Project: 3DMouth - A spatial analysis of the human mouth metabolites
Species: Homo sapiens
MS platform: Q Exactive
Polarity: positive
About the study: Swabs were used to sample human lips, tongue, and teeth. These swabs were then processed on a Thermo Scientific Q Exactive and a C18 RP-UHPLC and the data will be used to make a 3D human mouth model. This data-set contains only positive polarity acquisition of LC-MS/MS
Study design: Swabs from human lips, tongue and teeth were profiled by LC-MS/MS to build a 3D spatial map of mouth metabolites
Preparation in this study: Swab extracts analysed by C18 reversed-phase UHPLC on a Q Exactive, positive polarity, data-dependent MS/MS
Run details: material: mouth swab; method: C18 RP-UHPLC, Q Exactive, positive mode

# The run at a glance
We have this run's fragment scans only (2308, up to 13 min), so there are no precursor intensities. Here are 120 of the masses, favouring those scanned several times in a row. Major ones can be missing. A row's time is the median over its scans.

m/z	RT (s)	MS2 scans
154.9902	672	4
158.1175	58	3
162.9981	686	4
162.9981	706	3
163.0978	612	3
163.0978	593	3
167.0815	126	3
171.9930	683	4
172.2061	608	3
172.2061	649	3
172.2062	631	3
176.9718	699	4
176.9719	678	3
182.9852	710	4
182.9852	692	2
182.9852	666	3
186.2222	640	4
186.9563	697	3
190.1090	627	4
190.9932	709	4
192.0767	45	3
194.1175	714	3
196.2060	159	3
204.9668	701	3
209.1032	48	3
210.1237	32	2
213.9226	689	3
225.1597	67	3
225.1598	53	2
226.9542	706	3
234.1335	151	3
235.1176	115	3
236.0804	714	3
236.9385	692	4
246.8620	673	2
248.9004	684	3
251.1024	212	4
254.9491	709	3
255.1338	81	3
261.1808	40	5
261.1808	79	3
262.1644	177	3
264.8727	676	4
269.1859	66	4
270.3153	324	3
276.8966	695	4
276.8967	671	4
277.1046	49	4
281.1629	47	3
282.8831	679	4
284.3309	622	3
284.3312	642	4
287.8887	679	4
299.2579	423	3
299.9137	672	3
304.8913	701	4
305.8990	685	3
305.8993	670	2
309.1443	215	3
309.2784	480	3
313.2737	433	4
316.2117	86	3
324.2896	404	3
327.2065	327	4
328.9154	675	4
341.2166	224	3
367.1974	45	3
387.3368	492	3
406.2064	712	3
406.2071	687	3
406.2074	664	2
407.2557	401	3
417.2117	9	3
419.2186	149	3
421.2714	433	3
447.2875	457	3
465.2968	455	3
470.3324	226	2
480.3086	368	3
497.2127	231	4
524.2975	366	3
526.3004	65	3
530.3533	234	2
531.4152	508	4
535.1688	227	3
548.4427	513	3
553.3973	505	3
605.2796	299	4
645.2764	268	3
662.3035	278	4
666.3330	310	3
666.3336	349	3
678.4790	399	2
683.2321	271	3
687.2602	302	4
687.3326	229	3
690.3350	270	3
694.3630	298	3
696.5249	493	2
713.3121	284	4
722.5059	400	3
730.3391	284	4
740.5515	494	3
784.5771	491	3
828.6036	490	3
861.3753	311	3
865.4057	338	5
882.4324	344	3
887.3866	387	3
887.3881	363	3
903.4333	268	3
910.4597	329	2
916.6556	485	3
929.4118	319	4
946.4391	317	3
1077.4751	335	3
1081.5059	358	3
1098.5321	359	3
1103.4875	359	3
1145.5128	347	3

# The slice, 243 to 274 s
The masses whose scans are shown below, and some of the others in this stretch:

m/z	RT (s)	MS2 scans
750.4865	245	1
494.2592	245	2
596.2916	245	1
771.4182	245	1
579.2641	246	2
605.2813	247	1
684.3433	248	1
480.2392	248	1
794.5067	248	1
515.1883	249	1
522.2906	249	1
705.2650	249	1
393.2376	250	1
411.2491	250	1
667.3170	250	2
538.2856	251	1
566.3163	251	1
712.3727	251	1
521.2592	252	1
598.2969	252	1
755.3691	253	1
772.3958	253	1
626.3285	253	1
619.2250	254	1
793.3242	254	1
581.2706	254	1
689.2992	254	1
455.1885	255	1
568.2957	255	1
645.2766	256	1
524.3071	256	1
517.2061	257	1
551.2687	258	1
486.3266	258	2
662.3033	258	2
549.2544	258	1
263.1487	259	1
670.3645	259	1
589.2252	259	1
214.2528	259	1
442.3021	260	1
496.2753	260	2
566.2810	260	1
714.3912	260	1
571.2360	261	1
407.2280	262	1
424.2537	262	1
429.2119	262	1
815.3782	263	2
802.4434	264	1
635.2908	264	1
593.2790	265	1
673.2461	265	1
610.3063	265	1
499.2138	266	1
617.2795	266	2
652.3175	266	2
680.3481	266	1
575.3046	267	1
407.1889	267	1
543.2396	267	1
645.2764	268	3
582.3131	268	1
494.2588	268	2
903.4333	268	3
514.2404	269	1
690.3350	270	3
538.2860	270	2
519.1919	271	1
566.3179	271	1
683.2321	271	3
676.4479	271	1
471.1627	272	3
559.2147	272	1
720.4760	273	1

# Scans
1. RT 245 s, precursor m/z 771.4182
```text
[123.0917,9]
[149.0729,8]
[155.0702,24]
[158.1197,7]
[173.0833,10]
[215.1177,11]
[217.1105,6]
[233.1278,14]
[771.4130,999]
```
Best ion formula, uncertain: C34H68KO16+. Another ion of the same compound would help confirm this.

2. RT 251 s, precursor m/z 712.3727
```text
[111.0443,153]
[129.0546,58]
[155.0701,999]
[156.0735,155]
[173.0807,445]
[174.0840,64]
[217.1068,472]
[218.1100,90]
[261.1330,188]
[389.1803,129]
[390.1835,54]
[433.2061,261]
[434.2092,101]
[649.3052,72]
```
Formula only (level 4): C38H46FN9O4, [M+H]+.
Assigned peaks: 649.3052 = C36H38FN8O3+ | 261.1330 = C11H15N7O+• | 173.0807 = C8H13O4+ | 129.0546 = C6H9O3+ | 111.0443 = C6H7O2+

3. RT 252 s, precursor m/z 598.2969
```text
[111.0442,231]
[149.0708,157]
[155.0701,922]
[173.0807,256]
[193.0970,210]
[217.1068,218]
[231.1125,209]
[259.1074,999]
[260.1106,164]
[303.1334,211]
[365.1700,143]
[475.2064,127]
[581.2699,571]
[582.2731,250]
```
Best ion formula, uncertain: C28H44N3O11+. Confidence 0.67.
Assigned peaks: 581.2699 = C28H41N2O11+ (NH3 lost) | 475.2064 = C21H33NO11+• | 365.1700 = C18H25N2O6+ | 303.1334 = C16H19N2O4+ | 259.1074 = C14H15N2O3+ | 231.1125 = C13H15N2O2+ | 217.1068 = C10H17O5+ | 193.0970 = C10H13N2O2+ | 173.0807 = C8H13O4+ | 149.0708 = C8H9N2O+ | 111.0442 = C6H7O2+

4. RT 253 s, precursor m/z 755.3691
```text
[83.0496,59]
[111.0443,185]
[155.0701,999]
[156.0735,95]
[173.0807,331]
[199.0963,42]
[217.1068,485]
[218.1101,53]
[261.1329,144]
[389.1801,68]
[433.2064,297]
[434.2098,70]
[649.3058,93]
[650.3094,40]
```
C34H59O18+; most likely C34H58O18 as [M+H]+. No structure assigned. Confidence 0.72.
Assigned peaks: 649.3058 = C30H49O15+ (C4H10O3 lost) | 433.2064 = C20H33O10+ | 389.1801 = C18H29O9+ | 261.1329 = C12H21O6+ | 217.1068 = C10H17O5+ | 199.0963 = C10H15O4+ | 173.0807 = C8H13O4+ | 111.0443 = C6H7O2+ | 83.0496 = C5H7O+

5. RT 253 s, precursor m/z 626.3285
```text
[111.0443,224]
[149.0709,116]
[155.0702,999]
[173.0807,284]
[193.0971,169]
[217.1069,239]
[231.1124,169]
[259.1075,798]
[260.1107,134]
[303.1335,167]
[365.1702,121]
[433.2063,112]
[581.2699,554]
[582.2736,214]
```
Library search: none. Formula: undetermined. Losses from the precursor: C2H7N to 581.2699. Small ions: 111.0443 C6H7O2+.

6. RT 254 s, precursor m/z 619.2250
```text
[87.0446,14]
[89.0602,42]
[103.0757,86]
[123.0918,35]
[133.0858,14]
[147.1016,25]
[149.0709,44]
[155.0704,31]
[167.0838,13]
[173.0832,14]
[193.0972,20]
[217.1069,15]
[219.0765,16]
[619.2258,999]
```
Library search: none. Formula: undetermined. Small ions: 123.0918 C7H11N2+, 103.0757 C5H11O2+, 89.0602 C4H9O2+, 87.0446 C4H7O2+. Possible markers: 89.0602 (polyethylene glycol unit).

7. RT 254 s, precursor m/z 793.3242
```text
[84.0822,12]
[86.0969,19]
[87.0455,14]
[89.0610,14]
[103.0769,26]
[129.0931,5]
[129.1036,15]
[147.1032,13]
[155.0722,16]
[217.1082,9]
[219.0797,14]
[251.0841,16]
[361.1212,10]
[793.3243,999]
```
Appears at about the same time as scan 4, and the two masses fit one molecule, C34H58O18, as [M+H]+ there and [M+K]+ here. From this scan alone: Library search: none. Formula: undetermined. Small ions: 86.0969 C5H12N+. Possible markers: 86.0969 (leucine or isoleucine immonium).

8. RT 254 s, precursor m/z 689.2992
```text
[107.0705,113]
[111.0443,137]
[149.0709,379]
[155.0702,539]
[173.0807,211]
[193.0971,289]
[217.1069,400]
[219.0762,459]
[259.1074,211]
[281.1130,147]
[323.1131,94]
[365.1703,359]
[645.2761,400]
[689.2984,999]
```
Ion formula C30H50NaO16+; adduct and structure open. Another ion of the same compound would help confirm this.

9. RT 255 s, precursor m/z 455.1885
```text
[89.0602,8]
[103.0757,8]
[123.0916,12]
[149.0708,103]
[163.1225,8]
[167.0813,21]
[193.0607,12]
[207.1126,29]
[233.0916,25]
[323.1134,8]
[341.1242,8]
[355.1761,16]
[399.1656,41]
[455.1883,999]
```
Ion formula C20H32NaO10+; adduct and structure open. Another ion of the same compound would help confirm this.

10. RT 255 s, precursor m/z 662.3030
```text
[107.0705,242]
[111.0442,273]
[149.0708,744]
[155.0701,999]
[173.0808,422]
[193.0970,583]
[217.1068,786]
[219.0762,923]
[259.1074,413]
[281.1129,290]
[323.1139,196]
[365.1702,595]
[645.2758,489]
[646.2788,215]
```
Best ion formula, uncertain: C31H44N5O11+. Confidence 0.63.
Assigned peaks: 645.2758 = C31H41N4O11+ (NH3 lost) | 281.1129 = C13H17N2O5+ | 259.1074 = C14H15N2O3+ | 219.0762 = C11H11N2O3+ | 217.1068 = C10H17O5+ | 193.0970 = C10H13N2O2+ | 173.0808 = C8H13O4+ | 149.0708 = C8H9N2O+ | 111.0442 = C6H7O2+ | 107.0705 = C4H11O3+

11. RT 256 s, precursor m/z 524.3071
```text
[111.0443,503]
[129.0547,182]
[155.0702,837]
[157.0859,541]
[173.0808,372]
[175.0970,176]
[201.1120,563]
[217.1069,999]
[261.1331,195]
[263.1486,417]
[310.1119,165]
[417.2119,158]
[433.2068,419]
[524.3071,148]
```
Best ion formula, uncertain: C24H46NO11+. Confidence 0.54.
Assigned peaks: 524.3071 = C24H46NO11+ (precursor) | 263.1486 = C12H23O6+ | 261.1331 = C12H21O6+ | 217.1069 = C10H17O5+ | 201.1120 = C10H17O4+ | 175.0970 = C8H15O4+ | 173.0808 = C8H13O4+ | 157.0859 = C8H13O3+ | 129.0547 = C6H9O3+ | 111.0443 = C6H7O2+

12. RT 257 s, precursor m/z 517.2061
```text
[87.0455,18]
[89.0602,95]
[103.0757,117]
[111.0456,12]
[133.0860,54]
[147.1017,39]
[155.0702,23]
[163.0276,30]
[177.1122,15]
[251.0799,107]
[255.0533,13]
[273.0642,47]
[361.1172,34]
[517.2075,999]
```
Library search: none. Formula: undetermined. Small ions: 103.0757 C5H11O2+, 89.0602 C4H9O2+. Possible markers: 89.0602 (polyethylene glycol unit).

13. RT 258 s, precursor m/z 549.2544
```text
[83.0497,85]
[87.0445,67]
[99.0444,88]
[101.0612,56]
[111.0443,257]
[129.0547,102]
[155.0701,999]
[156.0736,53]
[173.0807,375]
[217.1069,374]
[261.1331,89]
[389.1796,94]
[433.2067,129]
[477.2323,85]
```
Level 4: C25H40O13 | [M+H]+.
Assigned peaks: 477.2323 = C22H37O11+ (C3H4O2 lost) | 433.2067 = C20H33O10+ (C5H8O3 lost) | 389.1796 = C18H29O9+ (C7H12O4 lost) | 261.1331 = C12H21O6+ | 217.1069 = C10H17O5+ | 173.0807 = C8H13O4+ | 129.0547 = C6H9O3+ | 111.0443 = C6H7O2+ | 99.0444 = C5H7O2+ | 87.0445 = C4H7O2+ | 83.0497 = C5H7O+

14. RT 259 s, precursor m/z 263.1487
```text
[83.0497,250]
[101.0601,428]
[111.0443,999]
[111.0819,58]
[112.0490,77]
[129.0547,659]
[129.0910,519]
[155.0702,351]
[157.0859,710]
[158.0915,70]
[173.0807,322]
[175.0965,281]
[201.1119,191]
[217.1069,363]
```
C12H23O6+; most likely C12H22O6 as [M+H]+. No structure assigned. Confidence 1.00. Likely class: Fatty Acyls.
Assigned peaks: 217.1069 = C10H17O5+ (C2H6O lost) | 201.1119 = C10H17O4+ (C2H6O2 lost) | 175.0965 = C8H15O4+ (C4H8O2 lost) | 173.0807 = C8H13O4+ (C4H10O2 lost) | 157.0859 = C8H13O3+ (C4H10O3 lost) | 129.0910 = C7H13O2+ (C5H10O4 lost) | 129.0547 = C6H9O3+ (C6H14O3 lost) | 111.0443 = C6H7O2+ | 101.0601 = C5H9O2+ (C7H14O4 lost) | 83.0497 = C5H7O+ (C7H16O5 lost)
Possible structures for C12H22O6 [M+H]+ (probability): CCOC(=O)CCCCC(=O)OCCOCCO (in silico): 21% | not listed: 79%

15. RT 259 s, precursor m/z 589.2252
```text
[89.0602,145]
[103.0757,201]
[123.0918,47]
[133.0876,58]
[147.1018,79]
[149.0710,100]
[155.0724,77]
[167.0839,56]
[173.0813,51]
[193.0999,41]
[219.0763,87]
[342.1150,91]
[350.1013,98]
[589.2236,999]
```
Best ion formula, uncertain: C25H42KO13+. Another ion of the same compound would help confirm this.

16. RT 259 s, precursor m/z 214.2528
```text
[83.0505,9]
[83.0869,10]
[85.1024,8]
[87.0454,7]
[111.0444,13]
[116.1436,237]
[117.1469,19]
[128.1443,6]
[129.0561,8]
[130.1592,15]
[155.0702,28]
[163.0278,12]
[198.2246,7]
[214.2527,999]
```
Ion formula C14H32N+; adduct and structure open. Confidence 0.98. Likely class: Organonitrogen compounds. This scan alone may not settle the call.
Assigned peaks: 214.2527 = C14H32N+ (precursor) | 130.1592 = C8H20N+ (C6H12 lost) | 116.1436 = C7H18N+ (C7H14 lost)

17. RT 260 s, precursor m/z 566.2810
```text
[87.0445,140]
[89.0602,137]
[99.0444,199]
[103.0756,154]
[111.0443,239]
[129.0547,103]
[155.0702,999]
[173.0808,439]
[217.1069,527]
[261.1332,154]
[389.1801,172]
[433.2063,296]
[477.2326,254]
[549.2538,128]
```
Comes out with scan 13, and together they fit one molecule, C25H40O13, as [M+H]+ there and [M+NH4]+ here. The ion is then C25H44NO13+.
Assigned peaks: 549.2538 = C25H41O13+ (NH3 lost) | 477.2326 = C22H37O11+ (C3H7NO2 lost) | 433.2063 = C20H33O10+ (C5H11NO3 lost) | 389.1801 = C18H29O9+ (C7H15NO4 lost) | 261.1332 = C12H21O6+ | 217.1069 = C10H17O5+ | 173.0808 = C8H13O4+ | 129.0547 = C6H9O3+ | 111.0443 = C6H7O2+ | 103.0756 = C5H11O2+ | 99.0444 = C5H7O2+ | 89.0602 = C4H9O2+ | 87.0445 = C4H7O2+

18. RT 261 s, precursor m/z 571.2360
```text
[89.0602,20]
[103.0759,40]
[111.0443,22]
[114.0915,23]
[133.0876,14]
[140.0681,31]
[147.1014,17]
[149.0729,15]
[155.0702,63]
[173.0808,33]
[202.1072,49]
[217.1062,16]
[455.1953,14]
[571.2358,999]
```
Elutes with scan 13, and the two masses fit one molecule, C25H40O13, as [M+H]+ there and [M+Na]+ here. From this scan alone: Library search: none. Formula: undetermined. Small ions: 114.0915 C6H12NO+, 111.0443 C6H7O2+, 103.0759 C5H11O2+, 89.0602 C4H9O2+. Possible markers: 89.0602 (polyethylene glycol unit).

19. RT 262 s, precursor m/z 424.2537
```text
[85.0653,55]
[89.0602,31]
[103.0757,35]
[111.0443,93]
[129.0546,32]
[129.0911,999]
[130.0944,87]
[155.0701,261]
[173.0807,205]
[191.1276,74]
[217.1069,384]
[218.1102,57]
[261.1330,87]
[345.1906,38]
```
C19H38NO9+; most likely C19H34O9 as [M+NH4]+. No structure assigned. Confidence 0.87.
Assigned peaks: 261.1330 = C12H21O6+ (C7H17NO3 lost) | 217.1069 = C10H17O5+ | 191.1276 = C9H19O4+ | 173.0807 = C8H13O4+ | 129.0911 = C7H13O2+ | 111.0443 = C6H7O2+ | 85.0653 = C5H9O+

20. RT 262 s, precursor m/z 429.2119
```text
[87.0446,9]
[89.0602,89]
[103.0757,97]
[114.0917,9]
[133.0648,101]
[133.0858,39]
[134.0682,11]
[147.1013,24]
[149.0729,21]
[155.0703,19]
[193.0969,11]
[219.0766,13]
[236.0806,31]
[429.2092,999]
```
C19H34NaO9+; most likely C19H34O9 as [M+Na]+. No structure assigned. Another ion of the same compound would help confirm this. Confidence 0.73.
Assigned peaks: 429.2092 = C19H34NaO9+ (precursor) | 147.1013 = C7H15O3+ | 133.0858 = C6H13O3+ | 133.0648 = C9H9O+ | 103.0757 = C5H11O2+ | 89.0602 = C4H9O2+ | 87.0446 = C4H7O2+

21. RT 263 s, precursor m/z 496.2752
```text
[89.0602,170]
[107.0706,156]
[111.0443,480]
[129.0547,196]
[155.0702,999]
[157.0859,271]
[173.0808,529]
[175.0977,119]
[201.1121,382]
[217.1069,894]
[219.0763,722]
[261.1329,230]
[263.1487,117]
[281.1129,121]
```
Best ion formula, uncertain: C22H42NO11+. Confidence 0.55.
Assigned peaks: 263.1487 = C12H23O6+ | 261.1329 = C12H21O6+ | 217.1069 = C10H17O5+ | 201.1121 = C10H17O4+ | 175.0977 = C8H15O4+ | 173.0808 = C8H13O4+ | 157.0859 = C8H13O3+ | 129.0547 = C6H9O3+ | 111.0443 = C6H7O2+ | 107.0706 = C4H11O3+ | 89.0602 = C4H9O2+

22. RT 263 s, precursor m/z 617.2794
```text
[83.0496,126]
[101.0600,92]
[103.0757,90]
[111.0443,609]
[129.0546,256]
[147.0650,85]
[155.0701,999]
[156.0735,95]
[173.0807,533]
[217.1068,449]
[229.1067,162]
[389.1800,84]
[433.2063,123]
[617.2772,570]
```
Best ion formula, uncertain: C27H46NaO14+. Another ion of the same compound would help confirm this. Confidence 0.73.
Assigned peaks: 617.2772 = C27H46NaO14+ (precursor) | 229.1067 = C11H17O5+ | 217.1068 = C10H17O5+ | 173.0807 = C8H13O4+ | 147.0650 = C6H11O4+ | 129.0546 = C6H9O3+ | 111.0443 = C6H7O2+ | 103.0757 = C5H11O2+ | 101.0600 = C5H9O2+ | 83.0496 = C5H7O+

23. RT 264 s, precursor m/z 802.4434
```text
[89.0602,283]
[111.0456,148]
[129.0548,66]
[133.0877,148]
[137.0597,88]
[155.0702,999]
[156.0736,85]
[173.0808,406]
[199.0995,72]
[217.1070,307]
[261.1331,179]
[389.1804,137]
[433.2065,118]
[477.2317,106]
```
Best ion formula, uncertain: C36H68NO18+. Confidence 0.81.
Assigned peaks: 477.2317 = C22H37O11+ | 433.2065 = C20H33O10+ | 389.1804 = C18H29O9+ | 261.1331 = C12H21O6+ | 217.1070 = C10H17O5+ | 173.0808 = C8H13O4+ | 137.0597 = C8H9O2+ | 129.0548 = C6H9O3+ | 89.0602 = C4H9O2+

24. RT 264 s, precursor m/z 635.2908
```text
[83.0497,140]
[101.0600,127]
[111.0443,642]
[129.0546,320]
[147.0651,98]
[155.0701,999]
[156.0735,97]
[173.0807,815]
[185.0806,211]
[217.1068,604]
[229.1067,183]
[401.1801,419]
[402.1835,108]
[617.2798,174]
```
C29H47O15+; most likely C29H46O15 as [M+H]+. No structure assigned. Confidence 0.86.
Assigned peaks: 617.2798 = C29H45O14+ (H2O lost) | 401.1801 = C19H29O9+ | 229.1067 = C11H17O5+ | 217.1068 = C10H17O5+ | 185.0806 = C9H13O4+ | 173.0807 = C8H13O4+ | 147.0651 = C6H11O4+ | 129.0546 = C6H9O3+ | 111.0443 = C6H7O2+ | 101.0600 = C5H9O2+ | 83.0497 = C5H7O+

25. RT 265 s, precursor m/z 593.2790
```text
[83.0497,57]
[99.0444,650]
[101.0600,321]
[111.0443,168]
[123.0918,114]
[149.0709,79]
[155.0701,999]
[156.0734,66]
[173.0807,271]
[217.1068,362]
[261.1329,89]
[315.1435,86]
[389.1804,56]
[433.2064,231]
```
Best ion formula, uncertain: C27H45O14+. Another ion of the same compound would help confirm this. Confidence 0.76.
Assigned peaks: 433.2064 = C20H33O10+ (C7H12O4 lost) | 389.1804 = C18H29O9+ | 315.1435 = C15H23O7+ | 261.1329 = C12H21O6+ | 217.1068 = C10H17O5+ | 173.0807 = C8H13O4+ | 111.0443 = C6H7O2+ | 101.0600 = C5H9O2+ | 99.0444 = C5H7O2+ | 83.0497 = C5H7O+

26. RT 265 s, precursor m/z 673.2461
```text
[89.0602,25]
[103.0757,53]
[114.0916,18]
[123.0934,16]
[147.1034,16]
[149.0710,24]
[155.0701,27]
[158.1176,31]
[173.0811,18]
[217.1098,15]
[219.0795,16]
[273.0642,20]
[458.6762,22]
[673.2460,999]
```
Comes out with scan 24, and the two masses fit one molecule, C29H46O15, as [M+H]+ there and [M+K]+ here. The ion is then C29H46KO15+.

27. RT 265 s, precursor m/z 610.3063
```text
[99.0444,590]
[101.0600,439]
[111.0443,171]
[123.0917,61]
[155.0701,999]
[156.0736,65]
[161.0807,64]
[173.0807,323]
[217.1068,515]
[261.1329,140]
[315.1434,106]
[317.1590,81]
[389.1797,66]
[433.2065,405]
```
C27H48NO14+; most likely C27H44O14 as [M+NH4]+. No structure assigned. Confidence 0.81.
Assigned peaks: 433.2065 = C20H33O10+ (C7H15NO4 lost) | 389.1797 = C18H29O9+ | 317.1590 = C15H25O7+ | 315.1434 = C15H23O7+ | 261.1329 = C12H21O6+ | 217.1068 = C10H17O5+ | 173.0807 = C8H13O4+ | 161.0807 = C7H13O4+ | 111.0443 = C6H7O2+ | 101.0600 = C5H9O2+ | 99.0444 = C5H7O2+

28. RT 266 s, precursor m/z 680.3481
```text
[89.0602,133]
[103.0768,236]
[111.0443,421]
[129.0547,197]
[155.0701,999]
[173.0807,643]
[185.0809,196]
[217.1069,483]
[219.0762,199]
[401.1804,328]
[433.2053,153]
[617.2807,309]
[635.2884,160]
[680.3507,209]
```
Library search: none. Formula: undetermined. Small ions: 111.0443 C6H7O2+, 89.0602 C4H9O2+.

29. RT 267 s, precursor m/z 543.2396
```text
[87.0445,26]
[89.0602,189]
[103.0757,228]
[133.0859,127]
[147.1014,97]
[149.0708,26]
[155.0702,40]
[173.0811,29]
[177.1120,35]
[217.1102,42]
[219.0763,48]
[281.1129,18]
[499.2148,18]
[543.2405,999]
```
C24H40NaO12+; most likely C24H40O12 as [M+Na]+. No structure assigned. Confidence 0.82. Likely class: Carboxylic acids and derivatives. Another ion of the same compound would help confirm this.
Assigned peaks: 543.2405 = C24H40NaO12+ (precursor) | 499.2148 = C22H36NaO11+ (C2H4O lost) | 177.1120 = C8H17O4+ | 173.0811 = C8H13O4+ | 147.1014 = C7H15O3+ | 133.0859 = C6H13O3+ | 103.0757 = C5H11O2+ | 89.0602 = C4H9O2+ | 87.0445 = C4H7O2+

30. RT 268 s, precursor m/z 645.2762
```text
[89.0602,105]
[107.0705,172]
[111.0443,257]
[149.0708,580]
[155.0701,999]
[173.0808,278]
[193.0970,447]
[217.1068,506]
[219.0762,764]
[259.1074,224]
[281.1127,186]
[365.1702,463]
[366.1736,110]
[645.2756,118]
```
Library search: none. Formula: undetermined. Small ions: 111.0443 C6H7O2+, 107.0705 C4H11O3+, 89.0602 C4H9O2+.

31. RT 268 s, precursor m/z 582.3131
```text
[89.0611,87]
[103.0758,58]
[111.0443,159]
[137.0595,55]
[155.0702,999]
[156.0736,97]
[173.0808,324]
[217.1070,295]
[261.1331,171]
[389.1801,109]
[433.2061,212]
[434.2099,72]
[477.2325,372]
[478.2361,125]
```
Best ion formula, uncertain: C26H48NO13+. Confidence 0.54.
Assigned peaks: 477.2325 = C22H37O11+ (C4H11NO2 lost) | 433.2061 = C20H33O10+ (C6H15NO3 lost) | 389.1801 = C18H29O9+ (C8H19NO4 lost) | 261.1331 = C12H21O6+ | 217.1070 = C10H17O5+ | 173.0808 = C8H13O4+ | 137.0595 = C8H9O2+ | 111.0443 = C6H7O2+ | 103.0758 = C5H11O2+

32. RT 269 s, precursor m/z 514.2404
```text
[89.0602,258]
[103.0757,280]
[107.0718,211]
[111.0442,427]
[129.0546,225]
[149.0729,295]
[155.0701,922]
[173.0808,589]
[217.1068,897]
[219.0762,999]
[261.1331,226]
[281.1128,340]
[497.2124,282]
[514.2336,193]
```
Best ion formula, uncertain: C23H36N3O10+. Confidence 0.53.
Assigned peaks: 497.2124 = C23H33N2O10+ (NH3 lost) | 281.1128 = C13H17N2O5+ | 261.1331 = C12H21O6+ | 219.0762 = C11H11N2O3+ | 217.1068 = C10H17O5+ | 173.0808 = C8H13O4+ | 129.0546 = C6H9O3+ | 111.0442 = C6H7O2+ | 103.0757 = C5H11O2+ | 89.0602 = C4H9O2+

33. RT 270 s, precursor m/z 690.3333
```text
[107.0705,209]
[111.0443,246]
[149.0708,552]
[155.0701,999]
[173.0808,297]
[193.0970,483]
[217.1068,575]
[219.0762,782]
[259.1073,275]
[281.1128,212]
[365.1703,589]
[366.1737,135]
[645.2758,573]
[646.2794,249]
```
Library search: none. Formula: undetermined. Losses from the precursor: C2H7N to 645.2758. Small ions: 111.0443 C6H7O2+, 107.0705 C4H11O3+.

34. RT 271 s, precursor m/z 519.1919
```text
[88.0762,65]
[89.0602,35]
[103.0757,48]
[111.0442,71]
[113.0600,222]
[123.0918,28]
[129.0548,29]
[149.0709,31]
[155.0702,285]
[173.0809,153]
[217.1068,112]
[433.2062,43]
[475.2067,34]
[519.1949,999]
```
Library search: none. Formula: undetermined. Small ions: 123.0918 C7H11N2+, 113.0600 C6H9O2+, 111.0442 C6H7O2+, 103.0757 C5H11O2+, 89.0602 C4H9O2+, 88.0762 C4H10NO+.

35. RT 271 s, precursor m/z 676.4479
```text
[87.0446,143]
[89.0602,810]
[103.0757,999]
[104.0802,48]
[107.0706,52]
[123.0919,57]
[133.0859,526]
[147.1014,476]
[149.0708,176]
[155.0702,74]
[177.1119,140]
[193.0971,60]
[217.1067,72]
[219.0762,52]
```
C31H66NO14+; most likely C31H62O14 as [M+NH4]+. No structure assigned. Confidence 0.75.
Assigned peaks: 217.1067 = C10H17O5+ | 177.1119 = C8H17O4+ | 147.1014 = C7H15O3+ | 133.0859 = C6H13O3+ | 107.0706 = C4H11O3+ | 103.0757 = C5H11O2+ | 89.0602 = C4H9O2+ | 87.0446 = C4H7O2+

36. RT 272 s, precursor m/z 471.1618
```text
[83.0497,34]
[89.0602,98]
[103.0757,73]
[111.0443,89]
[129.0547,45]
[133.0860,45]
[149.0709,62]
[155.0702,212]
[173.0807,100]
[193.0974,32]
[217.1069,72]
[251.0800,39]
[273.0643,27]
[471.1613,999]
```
Best ion formula, uncertain: C20H32KO10+. Confidence 0.56.
Assigned peaks: 471.1613 = C20H32KO10+ (precursor) | 217.1069 = C10H17O5+ | 173.0807 = C8H13O4+ | 133.0860 = C6H13O3+ | 129.0547 = C6H9O3+ | 111.0443 = C6H7O2+ | 103.0757 = C5H11O2+ | 89.0602 = C4H9O2+ | 83.0497 = C5H7O+
Possible structures for C20H32O10 [M+K]+ (probability): 1,4,7,14,17,20-hexaoxacyclohexacosane-8,13,21,26-tetrone, O=C1CCCCC(=O)OCCOCCOC(=O)CCCCC(=O)OCCOCCO1: 44% | not listed: 56%

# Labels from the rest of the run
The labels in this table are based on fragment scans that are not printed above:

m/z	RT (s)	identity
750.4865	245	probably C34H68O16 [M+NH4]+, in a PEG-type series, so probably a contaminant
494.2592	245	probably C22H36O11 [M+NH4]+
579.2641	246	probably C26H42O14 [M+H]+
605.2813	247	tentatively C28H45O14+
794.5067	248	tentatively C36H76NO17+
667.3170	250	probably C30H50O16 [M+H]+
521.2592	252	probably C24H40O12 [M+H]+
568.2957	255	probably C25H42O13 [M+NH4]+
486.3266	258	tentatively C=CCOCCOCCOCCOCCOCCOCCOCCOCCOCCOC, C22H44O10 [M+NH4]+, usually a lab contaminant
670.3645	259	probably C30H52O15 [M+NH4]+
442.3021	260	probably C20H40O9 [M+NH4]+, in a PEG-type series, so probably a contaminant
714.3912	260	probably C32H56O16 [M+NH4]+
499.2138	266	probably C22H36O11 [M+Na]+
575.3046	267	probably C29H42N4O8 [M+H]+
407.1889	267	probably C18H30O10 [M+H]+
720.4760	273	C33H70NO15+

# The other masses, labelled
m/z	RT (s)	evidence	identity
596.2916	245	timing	probably [M+NH4]+ of the molecule that gives 579.2641 (C26H42O14)
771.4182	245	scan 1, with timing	probably [M+K]+ of the molecule that gives 750.4865 (C34H68O16), in a PEG-type series, so probably a contaminant
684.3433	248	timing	probably [M+NH4]+ of the molecule that gives 667.3170 (C30H50O16)
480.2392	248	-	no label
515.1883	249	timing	probably [M+K]+ of the molecule that gives 494.2592 (C22H36O11)
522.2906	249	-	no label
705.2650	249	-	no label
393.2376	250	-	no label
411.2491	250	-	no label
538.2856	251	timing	probably [M+NH4]+ of the molecule that gives 521.2592 (C24H40O12)
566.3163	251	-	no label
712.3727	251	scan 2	probably C38H46FN9O4 [M+H]+
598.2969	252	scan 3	tentatively C28H44N3O11+
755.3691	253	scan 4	probably C34H58O18 [M+H]+
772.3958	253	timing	probably [M+NH4]+ of the molecule that gives 755.3691 (C34H58O18)
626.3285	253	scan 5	no label
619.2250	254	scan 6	no label
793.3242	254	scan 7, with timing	probably [M+K]+ of the molecule that gives 755.3691 (C34H58O18)
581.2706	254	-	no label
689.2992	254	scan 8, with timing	probably [M+Na]+ of the molecule that gives 667.3170 (C30H50O16)
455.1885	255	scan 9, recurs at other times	probably C20H32NaO10+ (perhaps background, or a peak's tail)
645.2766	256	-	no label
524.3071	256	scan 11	tentatively C24H46NO11+
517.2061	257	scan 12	no label
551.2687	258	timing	probably [M+H]+ of the molecule that gives 568.2957 (C25H42O13)
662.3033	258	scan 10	tentatively C31H44N5O11+
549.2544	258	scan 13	probably C25H40O13 [M+H]+
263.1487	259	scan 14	probably C12H22O6 [M+H]+
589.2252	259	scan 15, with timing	probably [M+K]+ of the molecule that gives 568.2957 (C25H42O13)
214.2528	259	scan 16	probably C14H32N+
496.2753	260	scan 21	tentatively C22H42NO11+
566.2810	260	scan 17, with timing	probably [M+NH4]+ of the molecule that gives 549.2544 (C25H40O13)
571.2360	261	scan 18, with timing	probably [M+Na]+ of the molecule that gives 549.2544 (C25H40O13)
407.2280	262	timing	probably [M+H]+ of the molecule that gives 424.2537 (C19H34O9)
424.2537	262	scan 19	probably C19H34O9 [M+NH4]+
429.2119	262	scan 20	probably C19H34O9 [M+Na]+
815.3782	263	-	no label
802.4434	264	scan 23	tentatively C36H68NO18+
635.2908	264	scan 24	probably C29H46O15 [M+H]+
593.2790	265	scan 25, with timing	probably [M+H]+ of the molecule that gives 610.3063 (C27H44O14)
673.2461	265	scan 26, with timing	probably [M+K]+ of the molecule that gives 635.2908 (C29H46O15)
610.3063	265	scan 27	probably C27H44O14 [M+NH4]+
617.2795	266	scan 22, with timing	tentatively C27H46NaO14+, though it may just be [M+H-H2O]+ of the molecule that gives 635.2908 (C29H46O15)
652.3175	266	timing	probably [M+NH4]+ of the molecule that gives 635.2908 (C29H46O15)
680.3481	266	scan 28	no label
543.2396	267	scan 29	probably C24H40O12 [M+Na]+
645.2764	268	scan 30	no label
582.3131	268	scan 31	tentatively C26H48NO13+
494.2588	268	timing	probably [M+NH4]+ of the molecule that gives 499.2138 (C22H36O11)
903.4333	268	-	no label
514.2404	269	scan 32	tentatively C23H36N3O10+
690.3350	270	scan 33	no label
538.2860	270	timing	probably [M+NH4]+ of the molecule that gives 543.2396 (C24H40O12)
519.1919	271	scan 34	no label
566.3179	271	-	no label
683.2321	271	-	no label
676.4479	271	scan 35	probably C31H62O14 [M+NH4]+
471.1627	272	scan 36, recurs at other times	tentatively C20H32KO10+ (perhaps background, or a peak's tail)
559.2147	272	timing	probably [M+K]+ of the molecule that gives 543.2396 (C24H40O12)

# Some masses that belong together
- At 245 s, 2 masses probably come from one molecule, C34H68O16, in a PEG-type series, so probably a contaminant: 750.4865 [M+NH4]+ and 771.4182 [M+K]+.
- At 245 s, 2 masses probably come from one molecule, C22H36O11: 494.2592 [M+NH4]+ and 515.1883 [M+K]+.
- At 246 s, 2 masses probably come from one molecule, C26H42O14: 579.2641 [M+H]+ and 596.2916 [M+NH4]+.
- At 250 s, 3 masses probably come from one molecule, C30H50O16: 667.3170 [M+H]+, 689.2992 [M+Na]+ and 684.3433 [M+NH4]+.
- At 252 s, 2 masses probably come from one molecule, C24H40O12: 521.2592 [M+H]+ and 538.2856 [M+NH4]+.
- At 253 s, 3 masses probably come from one molecule, C34H58O18: 755.3691 [M+H]+, 772.3958 [M+NH4]+ and 793.3242 [M+K]+.
- At 255 s, 3 masses probably come from one molecule, C25H42O13: 568.2957 [M+NH4]+, 551.2687 [M+H]+ and 589.2252 [M+K]+.
- At 258 s, 3 masses probably come from one molecule, C25H40O13: 549.2544 [M+H]+, 571.2360 [M+Na]+ and 566.2810 [M+NH4]+.
- At 262 s, 2 masses probably come from one molecule, C19H34O9: 424.2537 [M+NH4]+ and 407.2280 [M+H]+.
- At 264 s, 3 masses probably come from one molecule, C29H46O15: 635.2908 [M+H]+, 652.3175 [M+NH4]+ and 673.2461 [M+K]+.
- At 265 s, 2 masses probably come from one molecule, C27H44O14: 610.3063 [M+NH4]+ and 593.2790 [M+H]+.
- At 266 s, 2 masses probably come from one molecule, C22H36O11: 499.2138 [M+Na]+ and 494.2588 [M+NH4]+.
- At 267 s, 3 masses probably come from one molecule, C24H40O12: 543.2396 [M+Na]+, 538.2860 [M+NH4]+ and 559.2147 [M+K]+.